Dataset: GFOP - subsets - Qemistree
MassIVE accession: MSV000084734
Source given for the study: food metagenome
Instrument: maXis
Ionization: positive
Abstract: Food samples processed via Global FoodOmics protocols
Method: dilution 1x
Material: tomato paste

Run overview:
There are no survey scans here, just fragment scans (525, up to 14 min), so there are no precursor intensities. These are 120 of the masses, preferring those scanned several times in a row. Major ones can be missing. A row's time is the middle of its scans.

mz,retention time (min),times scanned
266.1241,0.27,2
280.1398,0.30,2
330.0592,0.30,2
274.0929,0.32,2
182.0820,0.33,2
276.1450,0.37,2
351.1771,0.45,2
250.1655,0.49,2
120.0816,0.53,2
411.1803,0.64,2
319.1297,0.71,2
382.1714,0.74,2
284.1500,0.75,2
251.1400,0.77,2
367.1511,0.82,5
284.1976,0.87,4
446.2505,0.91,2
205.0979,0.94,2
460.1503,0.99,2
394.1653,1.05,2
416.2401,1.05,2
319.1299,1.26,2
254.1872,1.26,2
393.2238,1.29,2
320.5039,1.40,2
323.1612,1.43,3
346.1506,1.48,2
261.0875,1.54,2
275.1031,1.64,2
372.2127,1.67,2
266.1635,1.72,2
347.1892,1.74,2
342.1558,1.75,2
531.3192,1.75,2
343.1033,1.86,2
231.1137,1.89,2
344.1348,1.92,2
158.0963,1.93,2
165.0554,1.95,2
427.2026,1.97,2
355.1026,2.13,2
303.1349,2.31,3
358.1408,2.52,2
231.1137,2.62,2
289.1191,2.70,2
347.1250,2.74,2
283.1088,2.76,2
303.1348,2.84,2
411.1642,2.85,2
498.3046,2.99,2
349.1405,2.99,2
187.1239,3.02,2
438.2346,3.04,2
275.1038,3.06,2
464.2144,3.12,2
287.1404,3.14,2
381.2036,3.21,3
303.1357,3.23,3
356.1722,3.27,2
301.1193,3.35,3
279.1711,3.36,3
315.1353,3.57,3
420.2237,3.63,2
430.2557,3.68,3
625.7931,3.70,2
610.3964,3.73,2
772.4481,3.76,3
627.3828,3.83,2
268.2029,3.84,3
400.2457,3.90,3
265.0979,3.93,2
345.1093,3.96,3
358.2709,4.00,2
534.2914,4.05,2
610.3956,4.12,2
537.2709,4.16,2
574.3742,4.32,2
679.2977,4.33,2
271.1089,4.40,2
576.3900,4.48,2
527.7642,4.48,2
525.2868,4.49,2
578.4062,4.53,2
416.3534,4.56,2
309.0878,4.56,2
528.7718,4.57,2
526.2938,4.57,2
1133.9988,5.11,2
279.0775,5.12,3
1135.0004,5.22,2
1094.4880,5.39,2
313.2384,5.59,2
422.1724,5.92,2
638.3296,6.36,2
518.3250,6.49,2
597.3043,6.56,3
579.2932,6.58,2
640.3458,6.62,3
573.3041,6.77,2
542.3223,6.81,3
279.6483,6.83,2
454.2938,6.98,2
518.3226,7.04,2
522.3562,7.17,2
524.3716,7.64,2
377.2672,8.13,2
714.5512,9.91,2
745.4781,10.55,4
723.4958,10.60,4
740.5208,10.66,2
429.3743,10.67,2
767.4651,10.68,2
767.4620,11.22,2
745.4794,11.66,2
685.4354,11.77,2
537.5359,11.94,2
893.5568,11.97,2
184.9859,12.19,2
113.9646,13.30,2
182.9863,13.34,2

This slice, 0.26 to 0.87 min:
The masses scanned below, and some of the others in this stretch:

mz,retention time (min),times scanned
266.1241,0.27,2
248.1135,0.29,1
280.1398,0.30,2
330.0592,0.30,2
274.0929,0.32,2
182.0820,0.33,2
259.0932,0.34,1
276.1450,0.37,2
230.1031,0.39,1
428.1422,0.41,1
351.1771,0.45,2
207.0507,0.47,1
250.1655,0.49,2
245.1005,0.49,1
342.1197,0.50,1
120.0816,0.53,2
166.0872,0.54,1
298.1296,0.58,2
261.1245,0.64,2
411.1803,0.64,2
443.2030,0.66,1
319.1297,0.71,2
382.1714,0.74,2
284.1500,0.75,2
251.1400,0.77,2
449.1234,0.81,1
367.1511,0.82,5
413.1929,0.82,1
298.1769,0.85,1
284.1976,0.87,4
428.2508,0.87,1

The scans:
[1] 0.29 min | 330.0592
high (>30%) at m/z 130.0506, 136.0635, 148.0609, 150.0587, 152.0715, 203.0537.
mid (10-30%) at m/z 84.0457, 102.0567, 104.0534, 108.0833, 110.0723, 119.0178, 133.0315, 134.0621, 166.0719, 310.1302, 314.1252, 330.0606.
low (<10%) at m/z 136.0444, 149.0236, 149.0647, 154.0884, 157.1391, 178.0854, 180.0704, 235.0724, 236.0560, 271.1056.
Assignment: Low-mass fragments fit 130.0506 C5H8NO3+, 84.0457 C4H6NO+.

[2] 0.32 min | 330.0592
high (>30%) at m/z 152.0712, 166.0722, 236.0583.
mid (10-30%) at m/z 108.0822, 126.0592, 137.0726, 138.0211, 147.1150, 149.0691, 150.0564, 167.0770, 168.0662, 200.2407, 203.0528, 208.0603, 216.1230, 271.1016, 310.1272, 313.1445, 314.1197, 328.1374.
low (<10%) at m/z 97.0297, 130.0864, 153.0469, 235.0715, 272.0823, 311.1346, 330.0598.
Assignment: Ion formula probably C11H17KNO8+. Another ion of the same compound would help confirm this. Confidence 0.63.
Peak assignments:
- 97.0297 C5H5O2+
- 108.0822 C7H10N+
- 130.0864 C6H12NO2+ (loss of C5H5KO6)
- 150.0564 C8H8NO2+
- 152.0712 C8H10NO2+ (loss of C3H7KO6)
- 166.0722 C5H12NO5+ (loss of C6H5KO3)
- 168.0662 C8H10NO3+ (loss of C3H7KO5)
- 236.0583 C11H10NO5+
- 330.0598 precursor

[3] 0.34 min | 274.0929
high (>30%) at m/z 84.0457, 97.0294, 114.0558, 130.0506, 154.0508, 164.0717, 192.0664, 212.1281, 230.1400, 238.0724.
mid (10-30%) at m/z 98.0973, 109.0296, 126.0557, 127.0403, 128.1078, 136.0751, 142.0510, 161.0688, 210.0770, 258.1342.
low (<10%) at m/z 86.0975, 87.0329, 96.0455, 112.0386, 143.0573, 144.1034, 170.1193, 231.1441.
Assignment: Composition C11H16NO7+; not identified further. A better scan would help confirm this. Confidence 0.96.
Peak assignments:
- 84.0457 C4H6NO+ (loss of C7H10O6)
- 86.0975 C5H12N+ (loss of C6H4O7)
- 96.0455 C5H6NO+ (loss of C6H10O6)
- 97.0294 C5H5O2+ (loss of C6H11NO5)
- 98.0973 C6H12N+ (loss of C5H4O7)
- 109.0296 C6H5O2+ (loss of C5H11NO5)
- 114.0558 C5H8NO2+ (loss of C6H8O5)
- 126.0557 C6H8NO2+ (loss of C5H8O5)
- 127.0403 C6H7O3+ (loss of C5H9NO4)
- 128.1078 C7H14NO+ (loss of C4H2O6)
- 130.0506 C5H8NO3+ (loss of C6H8O4)
- 142.0510 C6H8NO3+ (loss of C5H8O4)
- 144.1034 C7H14NO2+ (loss of C4H2O5)
- 154.0508 C7H8NO3+ (loss of C4H8O4)
- 164.0717 C9H10NO2+ (loss of C2H6O5)
- 192.0664 C10H10NO3+
- 210.0770 C10H12NO4+ (loss of CH2O2 + H2O)
- 238.0724 C11H12NO5+ (loss of 2 H2O)
Candidates for C11H17NO8 [M+H-H2O]+, with the chance of each:
- 0.07 O=C(O)C1CCC(=O)N1CC1(O)OCC(O)C(O)C1O
- 0.07 N-Fructosyl pyroglutamate, O=C(O)C1CCC(=O)N1CC1(O)OC(CO)C(O)C1O
- 0.86 something else

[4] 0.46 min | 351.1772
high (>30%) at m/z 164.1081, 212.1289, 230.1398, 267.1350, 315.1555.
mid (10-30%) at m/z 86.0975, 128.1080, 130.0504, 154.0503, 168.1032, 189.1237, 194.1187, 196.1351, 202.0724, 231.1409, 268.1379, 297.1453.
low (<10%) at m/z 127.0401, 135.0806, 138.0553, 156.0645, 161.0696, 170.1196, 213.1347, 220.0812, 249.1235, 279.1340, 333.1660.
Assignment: Likely formula C14H26N2O8 ([M+H]+, ion C14H27N2O8+). Confidence 0.99.
Peak assignments:
- 86.0975 C5H12N+
- 127.0401 C6H7O3+
- 128.1080 C7H14NO+
- 130.0504 C5H8NO3+
- 135.0806 C9H11O+
- 138.0553 C7H8NO2+
- 154.0503 C7H8NO3+
- 164.1081 C10H14NO+
- 168.1032 C9H14NO2+ (loss of C5H13NO6)
- 170.1196 C9H16NO2+ (loss of C5H11NO6)
- 189.1237 C8H17N2O3+ (loss of C6H10O5)
- 194.1187 C11H16NO2+
- 196.1351 C11H18NO2+ (loss of C3H9NO6)
- 202.0724 C8H12NO5+ (loss of C6H15NO3)
- 212.1289 C11H18NO3+ (loss of C3H9NO5)
- 230.1398 C11H20NO4+ (loss of C3H7NO4)
- 267.1350 C13H19N2O4+
- 297.1453 C14H21N2O5+ (loss of 3 H2O)
- 315.1555 C14H23N2O6+ (loss of 2 H2O)
- 333.1660 C14H25N2O7+ (loss of H2O)
Candidates for C14H26N2O8 [M+H]+, with the chance of each:
- 0.10 CC(C)CC(NCC(=O)C(O)C(O)C(O)CO)C(=O)NCC(=O)O (in silico)
- 0.04 CCC(C)C(NCC(=O)C(O)C(O)C(O)CO)C(=O)NCC(=O)O (in silico)
- 0.86 something else

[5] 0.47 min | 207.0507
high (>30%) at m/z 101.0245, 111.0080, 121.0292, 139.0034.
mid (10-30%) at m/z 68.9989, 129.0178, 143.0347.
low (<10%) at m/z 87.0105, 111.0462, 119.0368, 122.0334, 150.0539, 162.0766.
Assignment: Likely formula C7H10O7 ([M+H]+, ion C7H11O7+).

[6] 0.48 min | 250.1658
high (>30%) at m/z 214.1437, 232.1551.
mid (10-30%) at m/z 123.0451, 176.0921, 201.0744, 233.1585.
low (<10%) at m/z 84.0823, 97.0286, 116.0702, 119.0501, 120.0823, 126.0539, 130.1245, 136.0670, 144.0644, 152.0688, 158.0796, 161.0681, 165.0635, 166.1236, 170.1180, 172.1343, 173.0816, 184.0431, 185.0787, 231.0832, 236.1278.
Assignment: Likely formula C11H23NO5 ([M+H]+, ion C11H24NO5+). Confidence 0.95. Likely class: Organooxygen compounds.
Peak assignments:
- 97.0286 C5H5O2+
- 119.0501 C8H7O+
- 120.0823 C8H10N+
- 123.0451 C7H7O2+
- 166.1236 C10H16NO+
- 170.1180 C9H16NO2+
- 176.0921 C7H14NO4+ (loss of C4H10O)
- 232.1551 C11H22NO4+ (loss of H2O)
Candidates for C11H23NO5 [M+H]+, with the chance of each:
- 0.17 3,4,5,6-tetrahydroxy-2-(pentylamino)hexanal, CCCCCNC(C=O)C(O)C(O)C(O)CO
- 0.06 CC(C)CCNC(C=O)C(O)C(O)C(O)CO (in silico)
- 0.04 CC(C)CCNCC1OC(O)(CO)C(O)C1O
- 0.73 something else

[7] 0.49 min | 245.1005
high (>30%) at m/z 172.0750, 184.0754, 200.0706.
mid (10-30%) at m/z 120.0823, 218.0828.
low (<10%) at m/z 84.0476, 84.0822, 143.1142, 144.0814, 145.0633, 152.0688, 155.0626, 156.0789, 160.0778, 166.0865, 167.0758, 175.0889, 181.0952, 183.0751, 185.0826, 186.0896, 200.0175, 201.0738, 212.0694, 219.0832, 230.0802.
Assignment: Low-mass fragments fit 120.0823 C8H10N+.

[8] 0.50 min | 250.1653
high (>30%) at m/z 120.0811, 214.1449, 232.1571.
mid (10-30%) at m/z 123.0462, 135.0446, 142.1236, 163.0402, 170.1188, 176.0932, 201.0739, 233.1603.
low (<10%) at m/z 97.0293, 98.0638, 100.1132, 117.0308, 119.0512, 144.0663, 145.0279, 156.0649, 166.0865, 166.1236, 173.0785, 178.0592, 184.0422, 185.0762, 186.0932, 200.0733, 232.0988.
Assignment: Likely formula C11H23NO5 ([M+H]+, ion C11H24NO5+). Confidence 0.70.
Peak assignments:
- 97.0293 C5H5O2+
- 100.1132 C6H14N+ (loss of C5H10O5)
- 120.0811 C8H10N+
- 135.0446 C8H7O2+
- 142.1236 C8H16NO+ (loss of C3H8O4)
- 166.0865 C9H12NO2+
- 166.1236 C10H16NO+
- 170.1188 C9H16NO2+
- 176.0932 C7H14NO4+ (loss of C4H10O)
- 214.1449 C11H20NO3+ (loss of 2 H2O)
- 232.1571 C11H22NO4+ (loss of H2O)

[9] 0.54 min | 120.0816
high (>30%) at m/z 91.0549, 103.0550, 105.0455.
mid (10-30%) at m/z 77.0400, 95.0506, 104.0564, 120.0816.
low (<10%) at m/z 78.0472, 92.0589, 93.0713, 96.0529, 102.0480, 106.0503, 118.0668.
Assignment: Composition C8H10N+; not identified further. May be an in-source fragment. Confidence 1.00.
Peak assignments:
- 77.0400 C6H5+ (loss of C2H5N)
- 91.0549 C7H7+ (loss of CH3N)
- 103.0550 C8H7+ (loss of NH3)
- 120.0816 precursor

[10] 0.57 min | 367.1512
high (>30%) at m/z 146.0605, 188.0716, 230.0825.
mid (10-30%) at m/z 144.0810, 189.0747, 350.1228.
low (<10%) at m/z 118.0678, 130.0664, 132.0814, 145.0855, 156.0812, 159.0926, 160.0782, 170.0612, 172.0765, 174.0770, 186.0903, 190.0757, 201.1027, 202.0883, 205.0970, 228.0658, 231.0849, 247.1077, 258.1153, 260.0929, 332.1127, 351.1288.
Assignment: Likely formula C17H22N2O7 ([M+H]+, ion C17H23N2O7+). Confidence 0.98.
Peak assignments:
- 144.0810 C10H10N+
- 146.0605 C9H8NO+
- 156.0812 C11H10N+
- 159.0926 C10H11N2+
- 188.0716 C11H10NO2+ (loss of C6H13NO5)
- 230.0825 C13H12NO3+ (loss of C4H11NO4)
Candidates for C17H22N2O7 [M+H]+, with the chance of each:
- 0.29 Tryptophan 2-C-mannoside, NC(Cc1c(C2OC(CO)C(O)C(O)C2O)[nH]c2ccccc12)C(=O)O
- 0.09 1-beta-D-Glucopyranosyl-L-tryptophan, NC(Cc1cn(C2OC(CO)C(O)C(O)C2O)c2ccccc12)C(=O)O
- 0.04 NC(Cc1c[nH]c2ccccc12)C(=O)OC1C(O)OC(CO)C(O)C1O
- 0.58 something else

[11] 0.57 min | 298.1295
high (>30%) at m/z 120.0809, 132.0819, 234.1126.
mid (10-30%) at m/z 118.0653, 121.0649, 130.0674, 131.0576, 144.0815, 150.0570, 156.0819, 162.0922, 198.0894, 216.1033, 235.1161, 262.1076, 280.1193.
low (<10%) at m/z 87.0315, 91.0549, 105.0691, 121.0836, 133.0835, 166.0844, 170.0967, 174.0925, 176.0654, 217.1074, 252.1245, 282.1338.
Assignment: Likely formula C14H19NO6 ([M+H]+, ion C14H20NO6+). Confidence 0.97. Likely class: Carboxylic acids and derivatives.
Peak assignments:
- 91.0549 C7H7+
- 118.0653 C8H8N+ (loss of C6H12O6)
- 120.0809 C8H10N+ (loss of C6H10O6)
- 121.0649 C8H9O+ (loss of C6H11NO5)
- 132.0819 C9H10N+ (loss of C5H10O6)
- 144.0815 C10H10N+ (loss of C4H10O6)
- 156.0819 C11H10N+
- 162.0922 C10H12NO+ (loss of C4H8O5)
- 170.0967 C12H12N+
- 174.0925 C11H12NO+ (loss of C3H8O5)
- 198.0894 C10H14O4+•
- 216.1033 C13H14NO2+
- 234.1126 C13H16NO3+ (loss of CH2O2 + H2O)
- 252.1245 C13H18NO4+ (loss of CH2O2)
- 262.1076 C14H16NO4+ (loss of 2 H2O)
- 280.1193 C14H18NO5+ (loss of H2O)
Candidates for C14H19NO6 [M+H]+, with the chance of each:
- 0.28 O=C(O)C(Cc1ccccc1)NCC1(O)OCC(O)C1O
- 0.05 O=CC(NC(Cc1ccccc1)C(=O)O)C(O)C(O)CO (in silico)
- 0.03 O=C(O)C(Cc1ccccc1)N=CC(O)C(O)C(O)CO (in silico)
- 0.64 something else

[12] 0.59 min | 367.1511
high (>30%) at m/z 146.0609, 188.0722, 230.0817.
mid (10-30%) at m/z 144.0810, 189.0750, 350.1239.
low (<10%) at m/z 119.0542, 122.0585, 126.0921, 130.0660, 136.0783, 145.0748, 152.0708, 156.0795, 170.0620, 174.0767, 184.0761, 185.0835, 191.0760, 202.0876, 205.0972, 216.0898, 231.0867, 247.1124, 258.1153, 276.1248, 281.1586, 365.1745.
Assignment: Likely formula C17H22N2O7 ([M+H]+, ion C17H23N2O7+). Confidence 0.95.
Peak assignments:
- 144.0810 C10H10N+
- 146.0609 C9H8NO+
- 170.0620 C11H8NO+ (loss of C6H15NO6)
- 184.0761 C12H10NO+ (loss of C5H13NO6)
- 188.0722 C11H10NO2+ (loss of C6H13NO5)
- 202.0876 C12H12NO2+ (loss of C5H11NO5)
- 230.0817 C13H12NO3+ (loss of C4H11NO4)
- 276.1248 C15H18NO4+ (loss of C2H5NO3)
- 350.1239 C17H20NO7+ (loss of NH3)
Candidates for C17H22N2O7 [M+H]+, with the chance of each:
- 0.29 Tryptophan 2-C-mannoside, NC(Cc1c(C2OC(CO)C(O)C(O)C2O)[nH]c2ccccc12)C(=O)O
- 0.09 1-beta-D-Glucopyranosyl-L-tryptophan, NC(Cc1cn(C2OC(CO)C(O)C(O)C2O)c2ccccc12)C(=O)O
- 0.04 NC(Cc1c[nH]c2ccccc12)C(=O)OC1C(O)OC(CO)C(O)C1O
- 0.58 something else

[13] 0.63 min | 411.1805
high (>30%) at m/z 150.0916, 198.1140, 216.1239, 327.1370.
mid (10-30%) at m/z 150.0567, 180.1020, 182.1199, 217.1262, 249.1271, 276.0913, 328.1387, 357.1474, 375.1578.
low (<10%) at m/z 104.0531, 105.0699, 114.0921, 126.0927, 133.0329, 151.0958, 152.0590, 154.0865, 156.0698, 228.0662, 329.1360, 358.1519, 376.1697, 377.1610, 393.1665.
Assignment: Likely formula C16H30N2O8S ([M+H]+, ion C16H31N2O8S+). Confidence 0.87. Likely class: Carboxylic acids and derivatives.
Peak assignments:
- 104.0531 C4H10NS+
- 105.0699 C8H9+
- 114.0921 C6H12NO+
- 126.0927 C7H12NO+
- 133.0329 C5H9O2S+
- 150.0567 C8H8NO2+
- 150.0916 C9H12NO+
- 154.0865 C8H12NO2+
- 180.1020 C10H14NO2+
- 198.1140 C10H16NO3+
- 216.1239 C10H18NO4+ (loss of C6H13NO4S)
- 249.1271 C10H21N2O3S+ (loss of C6H10O5)
- 276.0913 C11H18NO5S+ (loss of C5H13NO3)
- 329.1360 C14H21N2O7+
Candidates for C16H30N2O8S [M+H]+, with the chance of each:
- 0.09 CSCCC(NC(=O)C(NCC(=O)C(O)C(O)C(O)CO)C(C)C)C(=O)O (in silico)
- 0.04 CSCCC(NC(=O)C(NCC1(O)OCC(O)C(O)C1O)C(C)C)C(=O)O (in silico)
- 0.87 something else

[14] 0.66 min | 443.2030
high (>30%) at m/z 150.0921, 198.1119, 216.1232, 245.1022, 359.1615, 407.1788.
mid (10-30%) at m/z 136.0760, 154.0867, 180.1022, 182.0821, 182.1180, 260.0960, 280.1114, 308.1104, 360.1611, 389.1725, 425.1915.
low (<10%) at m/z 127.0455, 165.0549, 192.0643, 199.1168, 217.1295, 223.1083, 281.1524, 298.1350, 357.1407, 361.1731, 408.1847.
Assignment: Likely formula C20H30N2O9 ([M+H]+, ion C20H31N2O9+). Confidence 0.82.
Peak assignments:
- 136.0760 C8H10NO+
- 150.0921 C9H12NO+
- 154.0867 C8H12NO2+
- 165.0549 C9H9O3+
- 180.1022 C10H14NO2+
- 182.0821 C9H12NO3+
- 182.1180 C10H16NO2+
- 223.1083 C11H15N2O3+
- 245.1022 C11H17O6+ (loss of C9H14N2O3)
- 280.1114 C18H16O3+•
- 281.1524 C14H21N2O4+ (loss of C6H10O5)
- 359.1615 C19H23N2O5+
- 389.1725 C20H25N2O6+ (loss of 3 H2O)
Candidates for C20H30N2O9 [M+H]+, with the chance of each:
- 0.18 CC(C)C(NCC1(O)OCC(O)C(O)C1O)C(=O)NC(Cc1ccc(O)cc1)C(=O)O
- 0.10 CC(C)C(NCC(=O)C(O)C(O)C(O)CO)C(=O)NC(Cc1ccc(O)cc1)C(=O)O (in silico)
- 0.72 something else

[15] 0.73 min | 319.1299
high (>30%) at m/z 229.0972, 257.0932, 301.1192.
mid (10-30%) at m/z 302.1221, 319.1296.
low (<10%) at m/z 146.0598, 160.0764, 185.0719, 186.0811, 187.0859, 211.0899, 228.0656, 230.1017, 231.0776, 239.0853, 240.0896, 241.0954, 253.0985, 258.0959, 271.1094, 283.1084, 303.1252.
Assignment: Likely formula C16H18N2O5 ([M+H]+, ion C16H19N2O5+). Confidence 0.84.
Peak assignments:
- 160.0764 C10H10NO+ (loss of C6H9NO4)
- 229.0972 C10H15NO5+•
- 240.0896 C11H14NO5+ (loss of C5H5N)
- 253.0985 C15H13N2O2+
- 257.0932 C14H13N2O3+ (loss of C2H6O2)
- 301.1192 C16H17N2O4+ (loss of H2O)
- 319.1296 precursor

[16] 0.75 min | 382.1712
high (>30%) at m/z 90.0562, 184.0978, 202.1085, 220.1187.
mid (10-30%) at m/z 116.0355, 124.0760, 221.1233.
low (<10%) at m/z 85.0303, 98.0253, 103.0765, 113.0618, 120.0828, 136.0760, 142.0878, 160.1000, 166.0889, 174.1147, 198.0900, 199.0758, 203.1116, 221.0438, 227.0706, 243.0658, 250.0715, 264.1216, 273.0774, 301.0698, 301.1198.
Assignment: [M+H]+ of C15H27NO10; a weak lead is CC(C)(COC1OC(CO)C(O)C(O)C1O)C(O)C(=O)NCCC(=O)O or something close to it. Confidence 0.54. Likely class: Fatty Acyls.
Peak assignments:
- 90.0562 C3H8NO2+
- 98.0253 C4H4NO2+
- 103.0765 C5H11O2+
- 116.0355 C4H6NO3+
- 124.0760 C7H10NO+
- 136.0760 C8H10NO+
- 142.0878 C7H12NO2+
- 184.0978 C9H14NO3+ (loss of C6H14O7)
- 202.1085 C9H16NO4+ (loss of C6H12O6)
- 220.1187 C9H18NO5+ (loss of C6H10O5)
- 250.0715 C12H12NO5+
Candidates for C15H27NO10 [M+H]+, with the chance of each:
- 0.23 CC(C)(COC1OC(CO)C(O)C(O)C1O)C(O)C(=O)NCCC(=O)O
- 0.77 something else

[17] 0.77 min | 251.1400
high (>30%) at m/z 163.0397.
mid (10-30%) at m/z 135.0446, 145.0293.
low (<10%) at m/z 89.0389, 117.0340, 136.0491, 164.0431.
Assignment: [M+H]+ of C13H18N2O3, probably Caffeoyl putrescin, NCCCCNC(=O)C=Cc1ccc(O)c(O)c1. Confidence 0.88. Likely class: Cinnamic acids and derivatives.
Peak assignments:
- 117.0340 C8H5O+ (loss of C5H14N2O2)
- 135.0446 C8H7O2+ (*C=Cc1ccc(O)c(O)c1)
- 163.0397 C9H7O3+ caffeoyl acylium
Candidates for C13H18N2O3 [M+H]+, with the chance of each:
- 0.88 Caffeoyl putrescin, NCCCCNC(=O)C=Cc1ccc(O)c(O)c1
- 0.12 something else

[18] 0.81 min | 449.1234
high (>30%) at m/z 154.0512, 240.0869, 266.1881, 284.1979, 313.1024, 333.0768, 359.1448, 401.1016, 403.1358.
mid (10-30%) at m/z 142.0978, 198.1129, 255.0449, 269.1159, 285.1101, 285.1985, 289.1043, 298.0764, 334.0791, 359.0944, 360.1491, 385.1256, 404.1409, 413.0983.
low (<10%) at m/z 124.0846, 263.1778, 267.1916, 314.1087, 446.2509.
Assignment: Low-mass fragments fit 154.0512 C7H8NO3+, 142.0978 C6H12N3O+.

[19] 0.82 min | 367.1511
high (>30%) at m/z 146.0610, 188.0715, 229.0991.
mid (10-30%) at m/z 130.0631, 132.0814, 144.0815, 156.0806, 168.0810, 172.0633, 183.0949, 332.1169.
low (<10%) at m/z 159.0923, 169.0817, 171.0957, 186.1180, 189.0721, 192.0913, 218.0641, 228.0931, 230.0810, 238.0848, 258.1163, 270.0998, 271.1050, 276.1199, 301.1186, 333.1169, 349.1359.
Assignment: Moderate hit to 1-beta-D-Glucopyranosyl-L-tryptophan, NC(Cc1cn(C2OC(CO)C(O)C(O)C2O)c2ccccc12)C(=O)O; C17H22N2O7 as [M+H]+. The formula is firmer than the structure.
Peak assignments:
- 132.0814 C9H10N+
- 144.0815 C10H10N+
- 146.0610 C9H8NO+
- 159.0923 C10H11N2+
- 168.0810 C12H10N+ (loss of C5H13NO7)
- 172.0633 C10H8N2O+•
- 188.0715 C11H10NO2+ (loss of C6H13NO5)
- 229.0991 C13H13N2O2+ (loss of C4H10O5)
- 332.1169 C17H18NO6+ (loss of H2O + NH3)

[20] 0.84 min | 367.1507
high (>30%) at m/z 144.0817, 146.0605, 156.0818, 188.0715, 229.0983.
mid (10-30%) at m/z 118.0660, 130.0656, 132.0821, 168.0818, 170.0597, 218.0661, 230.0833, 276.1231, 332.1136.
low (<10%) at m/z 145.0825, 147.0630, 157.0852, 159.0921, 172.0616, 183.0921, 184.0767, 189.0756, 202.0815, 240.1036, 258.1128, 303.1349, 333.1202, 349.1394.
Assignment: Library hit: 1-beta-D-Glucopyranosyl-L-tryptophan; C17H22N2O7; [M+H]+; NC(Cc1cn(C2OC(CO)C(O)C(O)C2O)c2ccccc12)C(=O)O.
Peak assignments:
- 118.0660 C8H8N+
- 130.0656 C9H8N+ indolylmethyl (quinolinium)
- 132.0821 C9H10N+
- 144.0817 C10H10N+
- 146.0605 C9H8NO+
- 156.0818 C11H10N+
- 159.0921 C10H11N2+ tryptophan immonium
- 168.0818 C12H10N+ (loss of C5H13NO7)
- 172.0616 C7H10NO4+ (loss of C10H13NO3)
- 183.0921 C12H11N2+ (loss of C5H12O7)
- 184.0767 C12H10NO+ (loss of C5H13NO6)
- 188.0715 C11H10NO2+ (loss of C6H13NO5)
- 218.0661 C8H12NO6+ (loss of C9H11NO)
- 229.0983 C13H13N2O2+ (loss of C4H10O5)
- 230.0833 C13H12NO3+ (loss of C4H11NO4)
- 240.1036 C15H14NO2+
- 258.1128 C15H16NO3+ (loss of C2H7NO4)
- 303.1349 C16H19N2O4+ (loss of CH2O2 + H2O)
- 332.1136 C17H18NO6+ (loss of H2O + NH3)

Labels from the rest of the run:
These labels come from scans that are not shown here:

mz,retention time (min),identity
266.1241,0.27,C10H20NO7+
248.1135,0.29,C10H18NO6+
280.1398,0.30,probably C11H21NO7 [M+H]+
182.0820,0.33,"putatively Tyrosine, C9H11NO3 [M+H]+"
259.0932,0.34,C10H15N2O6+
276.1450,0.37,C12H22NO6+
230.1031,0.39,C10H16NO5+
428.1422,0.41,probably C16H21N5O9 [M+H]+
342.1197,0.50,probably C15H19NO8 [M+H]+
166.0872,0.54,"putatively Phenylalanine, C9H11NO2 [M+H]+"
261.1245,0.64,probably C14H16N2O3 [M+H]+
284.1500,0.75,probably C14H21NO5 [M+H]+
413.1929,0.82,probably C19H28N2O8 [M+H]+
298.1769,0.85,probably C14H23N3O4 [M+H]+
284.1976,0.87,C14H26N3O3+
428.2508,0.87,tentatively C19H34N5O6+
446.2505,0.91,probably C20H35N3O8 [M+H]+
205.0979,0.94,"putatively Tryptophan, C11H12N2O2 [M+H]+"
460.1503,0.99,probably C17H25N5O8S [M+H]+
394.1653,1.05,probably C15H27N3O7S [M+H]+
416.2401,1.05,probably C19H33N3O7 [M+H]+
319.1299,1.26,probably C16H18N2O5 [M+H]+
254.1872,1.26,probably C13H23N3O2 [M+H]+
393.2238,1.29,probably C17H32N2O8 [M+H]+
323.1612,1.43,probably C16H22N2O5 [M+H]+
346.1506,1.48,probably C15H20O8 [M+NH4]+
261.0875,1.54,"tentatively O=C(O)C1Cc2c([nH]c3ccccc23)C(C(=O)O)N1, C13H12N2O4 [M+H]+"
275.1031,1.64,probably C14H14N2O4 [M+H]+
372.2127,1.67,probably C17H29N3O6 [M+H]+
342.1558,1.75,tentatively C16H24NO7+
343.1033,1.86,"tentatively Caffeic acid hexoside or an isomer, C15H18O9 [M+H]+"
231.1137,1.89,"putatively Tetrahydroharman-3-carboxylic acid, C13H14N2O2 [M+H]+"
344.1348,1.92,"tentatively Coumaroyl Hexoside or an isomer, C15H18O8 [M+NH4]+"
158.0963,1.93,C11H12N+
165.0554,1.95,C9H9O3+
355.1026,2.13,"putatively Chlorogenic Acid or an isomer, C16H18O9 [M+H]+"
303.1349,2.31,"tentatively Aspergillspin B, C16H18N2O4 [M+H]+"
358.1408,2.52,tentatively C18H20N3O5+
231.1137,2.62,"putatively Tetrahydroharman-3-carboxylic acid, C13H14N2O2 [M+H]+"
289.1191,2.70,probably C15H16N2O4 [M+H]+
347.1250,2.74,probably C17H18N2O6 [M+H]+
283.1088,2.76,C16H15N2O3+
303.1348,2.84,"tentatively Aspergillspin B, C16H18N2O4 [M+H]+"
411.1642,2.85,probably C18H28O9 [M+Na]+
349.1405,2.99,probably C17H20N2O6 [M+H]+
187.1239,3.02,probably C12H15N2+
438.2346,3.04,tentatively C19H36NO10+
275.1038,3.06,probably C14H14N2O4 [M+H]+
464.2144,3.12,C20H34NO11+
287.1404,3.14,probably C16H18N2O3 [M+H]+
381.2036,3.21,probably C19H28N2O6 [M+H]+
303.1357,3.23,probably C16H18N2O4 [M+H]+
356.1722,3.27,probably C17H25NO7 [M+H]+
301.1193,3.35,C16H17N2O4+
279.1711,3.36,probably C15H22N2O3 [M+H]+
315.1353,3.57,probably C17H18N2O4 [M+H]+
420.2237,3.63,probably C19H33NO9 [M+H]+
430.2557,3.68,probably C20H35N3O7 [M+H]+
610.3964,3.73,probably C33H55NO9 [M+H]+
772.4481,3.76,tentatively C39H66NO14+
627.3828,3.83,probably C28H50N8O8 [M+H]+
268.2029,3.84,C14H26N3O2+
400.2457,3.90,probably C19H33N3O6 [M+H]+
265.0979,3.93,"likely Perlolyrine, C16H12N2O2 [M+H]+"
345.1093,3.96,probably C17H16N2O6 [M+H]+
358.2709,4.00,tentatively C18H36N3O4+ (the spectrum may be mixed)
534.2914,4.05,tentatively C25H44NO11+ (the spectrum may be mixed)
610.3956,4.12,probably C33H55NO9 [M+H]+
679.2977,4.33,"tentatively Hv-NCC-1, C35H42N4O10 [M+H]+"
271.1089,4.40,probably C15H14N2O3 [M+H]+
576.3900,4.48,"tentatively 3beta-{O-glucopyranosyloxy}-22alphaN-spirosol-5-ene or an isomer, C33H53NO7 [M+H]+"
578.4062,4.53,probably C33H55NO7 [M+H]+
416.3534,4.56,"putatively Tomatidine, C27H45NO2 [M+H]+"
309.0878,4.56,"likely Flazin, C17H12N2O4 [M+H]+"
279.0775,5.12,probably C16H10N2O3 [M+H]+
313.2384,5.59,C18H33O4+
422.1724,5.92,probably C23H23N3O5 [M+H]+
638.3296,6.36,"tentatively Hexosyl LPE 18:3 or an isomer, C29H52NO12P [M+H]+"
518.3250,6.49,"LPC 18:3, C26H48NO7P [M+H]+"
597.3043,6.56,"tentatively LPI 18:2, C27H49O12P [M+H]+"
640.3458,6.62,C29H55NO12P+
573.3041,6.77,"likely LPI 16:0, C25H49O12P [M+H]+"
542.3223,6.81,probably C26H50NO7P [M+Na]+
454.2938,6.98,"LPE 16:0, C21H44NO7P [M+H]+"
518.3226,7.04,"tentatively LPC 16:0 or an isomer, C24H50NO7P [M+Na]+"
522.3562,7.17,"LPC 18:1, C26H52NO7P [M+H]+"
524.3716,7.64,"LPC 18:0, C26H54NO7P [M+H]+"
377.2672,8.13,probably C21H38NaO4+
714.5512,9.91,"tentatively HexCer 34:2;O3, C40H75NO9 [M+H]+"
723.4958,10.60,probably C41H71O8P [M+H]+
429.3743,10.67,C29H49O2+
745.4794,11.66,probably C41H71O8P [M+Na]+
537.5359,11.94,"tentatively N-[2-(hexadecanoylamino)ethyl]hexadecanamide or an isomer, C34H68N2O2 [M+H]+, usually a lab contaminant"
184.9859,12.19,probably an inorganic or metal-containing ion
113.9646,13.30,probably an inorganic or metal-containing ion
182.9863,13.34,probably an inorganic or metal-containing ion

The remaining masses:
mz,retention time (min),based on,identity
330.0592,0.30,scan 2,tentatively C11H17KNO8+
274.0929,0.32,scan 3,probably C11H16NO7+
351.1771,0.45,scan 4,probably C14H26N2O8 [M+H]+
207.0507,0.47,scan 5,probably C7H10O7 [M+H]+
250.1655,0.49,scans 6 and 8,probably C11H23NO5 [M+H]+
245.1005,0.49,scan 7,unlabelled
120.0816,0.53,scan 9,C8H10N+
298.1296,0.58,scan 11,probably C14H19NO6 [M+H]+
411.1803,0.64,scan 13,probably C16H30N2O8S [M+H]+
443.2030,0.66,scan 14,probably C20H30N2O9 [M+H]+
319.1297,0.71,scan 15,probably C16H18N2O5 [M+H]+
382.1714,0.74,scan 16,"tentatively CC(C)(COC1OC(CO)C(O)C(O)C1O)C(O)C(=O)NCCC(=O)O or an isomer, C15H27NO10 [M+H]+"
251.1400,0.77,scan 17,"likely Caffeoyl putrescin, C13H18N2O3 [M+H]+"
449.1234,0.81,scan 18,unlabelled
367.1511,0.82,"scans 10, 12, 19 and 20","putatively 1-beta-D-Glucopyranosyl-L-tryptophan, C17H22N2O7 [M+H]+"
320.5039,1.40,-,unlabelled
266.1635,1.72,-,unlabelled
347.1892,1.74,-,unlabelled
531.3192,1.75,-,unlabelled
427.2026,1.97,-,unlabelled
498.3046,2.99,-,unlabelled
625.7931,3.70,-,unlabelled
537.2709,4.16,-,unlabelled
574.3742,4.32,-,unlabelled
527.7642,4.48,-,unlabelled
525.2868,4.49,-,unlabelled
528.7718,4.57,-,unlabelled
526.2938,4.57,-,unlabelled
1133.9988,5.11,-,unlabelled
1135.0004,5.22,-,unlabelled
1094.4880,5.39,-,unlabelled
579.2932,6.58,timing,probably [M+H-H2O]+ of the molecule that gives 597.3043 (tentatively LPI 18:2)
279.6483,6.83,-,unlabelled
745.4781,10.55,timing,probably [M+Na]+ of the molecule that gives 723.4958 (C41H71O8P)
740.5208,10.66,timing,probably [M+NH4]+ of the molecule that gives 723.4958 (C41H71O8P)
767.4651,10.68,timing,probably [M+2Na-H]+ of the molecule that gives 723.4958 (C41H71O8P)
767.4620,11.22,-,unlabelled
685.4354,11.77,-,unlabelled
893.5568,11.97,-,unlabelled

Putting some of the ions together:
- At 6.56 min, 2 masses probably come from one molecule, tentatively LPI 18:2 (C27H49O12P): 597.3043 [M+H]+ and 579.2932 [M+H-H2O]+.
- At 10.60 min, 4 masses probably come from one molecule, C41H71O8P: 723.4958 [M+H]+, 745.4781 [M+Na]+, 740.5208 [M+NH4]+ and 767.4651 [M+2Na-H]+.